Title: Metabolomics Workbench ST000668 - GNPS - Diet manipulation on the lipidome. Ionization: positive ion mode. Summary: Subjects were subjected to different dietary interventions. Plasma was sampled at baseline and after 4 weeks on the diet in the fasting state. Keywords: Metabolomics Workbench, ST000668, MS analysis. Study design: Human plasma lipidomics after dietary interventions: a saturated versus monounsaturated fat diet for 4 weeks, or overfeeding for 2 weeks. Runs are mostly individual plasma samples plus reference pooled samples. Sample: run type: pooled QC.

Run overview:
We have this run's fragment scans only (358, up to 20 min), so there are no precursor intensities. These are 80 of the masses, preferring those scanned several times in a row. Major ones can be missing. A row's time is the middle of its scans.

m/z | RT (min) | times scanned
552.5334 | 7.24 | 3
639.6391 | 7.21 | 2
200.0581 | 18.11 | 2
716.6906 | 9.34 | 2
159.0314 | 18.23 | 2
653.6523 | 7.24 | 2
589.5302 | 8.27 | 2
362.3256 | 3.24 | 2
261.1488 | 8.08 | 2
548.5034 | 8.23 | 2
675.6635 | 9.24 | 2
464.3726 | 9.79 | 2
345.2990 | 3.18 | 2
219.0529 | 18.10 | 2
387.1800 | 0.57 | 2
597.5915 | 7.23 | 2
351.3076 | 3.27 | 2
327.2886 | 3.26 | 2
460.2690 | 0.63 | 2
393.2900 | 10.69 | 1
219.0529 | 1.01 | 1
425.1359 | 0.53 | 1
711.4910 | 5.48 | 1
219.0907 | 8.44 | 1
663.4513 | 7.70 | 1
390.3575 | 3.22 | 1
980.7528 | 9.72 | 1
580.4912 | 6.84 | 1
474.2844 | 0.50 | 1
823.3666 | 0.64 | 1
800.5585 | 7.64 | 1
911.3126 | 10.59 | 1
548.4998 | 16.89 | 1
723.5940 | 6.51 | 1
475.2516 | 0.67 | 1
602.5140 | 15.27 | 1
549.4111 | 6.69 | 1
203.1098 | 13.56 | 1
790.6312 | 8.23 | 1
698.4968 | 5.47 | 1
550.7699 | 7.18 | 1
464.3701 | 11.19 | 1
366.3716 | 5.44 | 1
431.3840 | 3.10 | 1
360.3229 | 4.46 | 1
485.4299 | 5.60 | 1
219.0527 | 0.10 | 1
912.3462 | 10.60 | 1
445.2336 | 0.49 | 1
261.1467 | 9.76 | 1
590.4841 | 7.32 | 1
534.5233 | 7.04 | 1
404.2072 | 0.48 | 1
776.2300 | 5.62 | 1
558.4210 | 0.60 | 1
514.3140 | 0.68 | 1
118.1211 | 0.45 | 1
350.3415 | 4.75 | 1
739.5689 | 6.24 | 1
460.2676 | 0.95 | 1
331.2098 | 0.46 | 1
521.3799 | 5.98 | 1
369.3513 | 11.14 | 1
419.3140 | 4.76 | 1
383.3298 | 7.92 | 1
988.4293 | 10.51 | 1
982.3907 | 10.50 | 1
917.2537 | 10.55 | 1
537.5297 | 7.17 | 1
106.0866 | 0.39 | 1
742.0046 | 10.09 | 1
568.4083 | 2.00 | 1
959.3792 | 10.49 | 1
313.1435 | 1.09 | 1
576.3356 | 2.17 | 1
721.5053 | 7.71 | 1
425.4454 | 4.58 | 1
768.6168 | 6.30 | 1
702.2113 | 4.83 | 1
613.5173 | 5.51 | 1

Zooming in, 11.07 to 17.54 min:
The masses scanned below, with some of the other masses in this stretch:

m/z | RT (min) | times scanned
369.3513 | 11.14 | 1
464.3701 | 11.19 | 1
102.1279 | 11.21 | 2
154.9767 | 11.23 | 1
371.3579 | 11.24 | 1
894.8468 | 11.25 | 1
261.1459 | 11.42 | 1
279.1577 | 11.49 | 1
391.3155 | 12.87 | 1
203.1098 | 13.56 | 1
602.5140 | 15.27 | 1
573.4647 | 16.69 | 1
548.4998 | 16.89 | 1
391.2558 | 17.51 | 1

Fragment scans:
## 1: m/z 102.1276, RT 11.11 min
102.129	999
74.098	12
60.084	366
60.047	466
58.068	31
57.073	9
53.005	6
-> Best ion formula, uncertain: C6H16N+.

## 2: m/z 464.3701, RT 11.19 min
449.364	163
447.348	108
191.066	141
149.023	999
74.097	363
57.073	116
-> Best ion formula, uncertain: C28H50NO4+. This scan alone may not settle the call. (p = 0.75).
Annotated peaks:
  149.023 = C8H5O3+
  447.348 = C28H47O4+ loss of NH3

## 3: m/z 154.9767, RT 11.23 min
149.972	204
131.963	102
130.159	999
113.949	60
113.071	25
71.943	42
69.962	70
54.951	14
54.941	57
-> Reads as inorganic or metal-containing ion. This scan alone may not settle the call. (p = 0.71)

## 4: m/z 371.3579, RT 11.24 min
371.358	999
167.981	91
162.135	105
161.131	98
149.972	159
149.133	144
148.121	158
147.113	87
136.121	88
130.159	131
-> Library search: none. Formula: undetermined. Small ions: 149.133 C11H17+, 130.159 C8H20N+.

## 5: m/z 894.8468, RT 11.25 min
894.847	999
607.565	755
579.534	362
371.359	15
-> Ion C56H112NO6+, likely [M+NH4]+ of C56H108O6; structure open. (p = 0.82).
Annotated peaks:
  579.534 = C37H71O4+
  607.565 = C39H75O4+
  894.847 = C56H112NO6+ precursor

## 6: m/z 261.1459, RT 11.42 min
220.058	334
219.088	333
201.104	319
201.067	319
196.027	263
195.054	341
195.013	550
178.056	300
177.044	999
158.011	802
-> Best ion formula, uncertain: C16H21O3+. This ion alone may not settle the call. Much of the strong signal is not assigned to this ion.

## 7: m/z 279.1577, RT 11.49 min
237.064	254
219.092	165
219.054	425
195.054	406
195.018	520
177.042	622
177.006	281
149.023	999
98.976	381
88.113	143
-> Ion C16H23O4+, likely [M+H]+ of C16H22O4; structure open. Much of the strong signal is not assigned to this ion.

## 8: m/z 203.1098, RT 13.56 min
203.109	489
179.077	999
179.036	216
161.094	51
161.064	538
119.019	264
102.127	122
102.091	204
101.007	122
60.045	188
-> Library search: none. Formula: undetermined. Precursor loses C3H6 to 161.064.

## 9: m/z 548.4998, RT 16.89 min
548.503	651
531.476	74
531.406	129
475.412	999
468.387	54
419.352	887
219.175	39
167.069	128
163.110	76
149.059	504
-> [M+NH4]+ of C35H62O3; probably Irganox 1076, CCCCCCCCCCCCCCCCCCOC(=O)CCc1cc(C(C)(C)C)c(O)c(C(C)(C)C)c1 or a near isomer. (p = 0.77).
Annotated peaks:
  149.059 = C9H9O2+
  167.069 = C9H11O3+
  419.352 = C27H47O3+ loss of C8H19N
  475.412 = C31H55O3+ loss of C4H11N
  531.476 = C35H63O3+ loss of NH3
  548.503 = C35H66NO3+ precursor

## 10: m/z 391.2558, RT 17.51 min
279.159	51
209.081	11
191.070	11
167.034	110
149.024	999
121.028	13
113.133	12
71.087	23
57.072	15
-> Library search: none. Ranked ion formulas (unconfirmed): C22H35N2O4+ 0.12.

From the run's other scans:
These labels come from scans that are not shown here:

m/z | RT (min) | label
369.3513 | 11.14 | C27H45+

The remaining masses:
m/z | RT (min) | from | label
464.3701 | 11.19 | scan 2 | tentatively C28H50NO4+
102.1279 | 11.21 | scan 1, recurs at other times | tentatively C6H16N+ (perhaps background, or a peak's tail)
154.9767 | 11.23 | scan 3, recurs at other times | probably an inorganic or metal-containing ion (perhaps background, or a peak's tail)
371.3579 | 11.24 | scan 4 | unknown
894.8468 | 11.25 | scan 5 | probably C56H108O6 [M+NH4]+
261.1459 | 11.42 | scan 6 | tentatively C16H21O3+ (the spectrum may be mixed)
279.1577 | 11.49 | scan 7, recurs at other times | probably C16H22O4 [M+H]+ (the spectrum may be mixed) (perhaps background, or a peak's tail)
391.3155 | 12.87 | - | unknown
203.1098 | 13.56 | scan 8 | unknown
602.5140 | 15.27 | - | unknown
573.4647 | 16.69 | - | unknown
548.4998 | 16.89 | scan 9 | likely Irganox 1076 or an isomer, C35H62O3 [M+NH4]+, usually a lab contaminant
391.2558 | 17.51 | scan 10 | unknown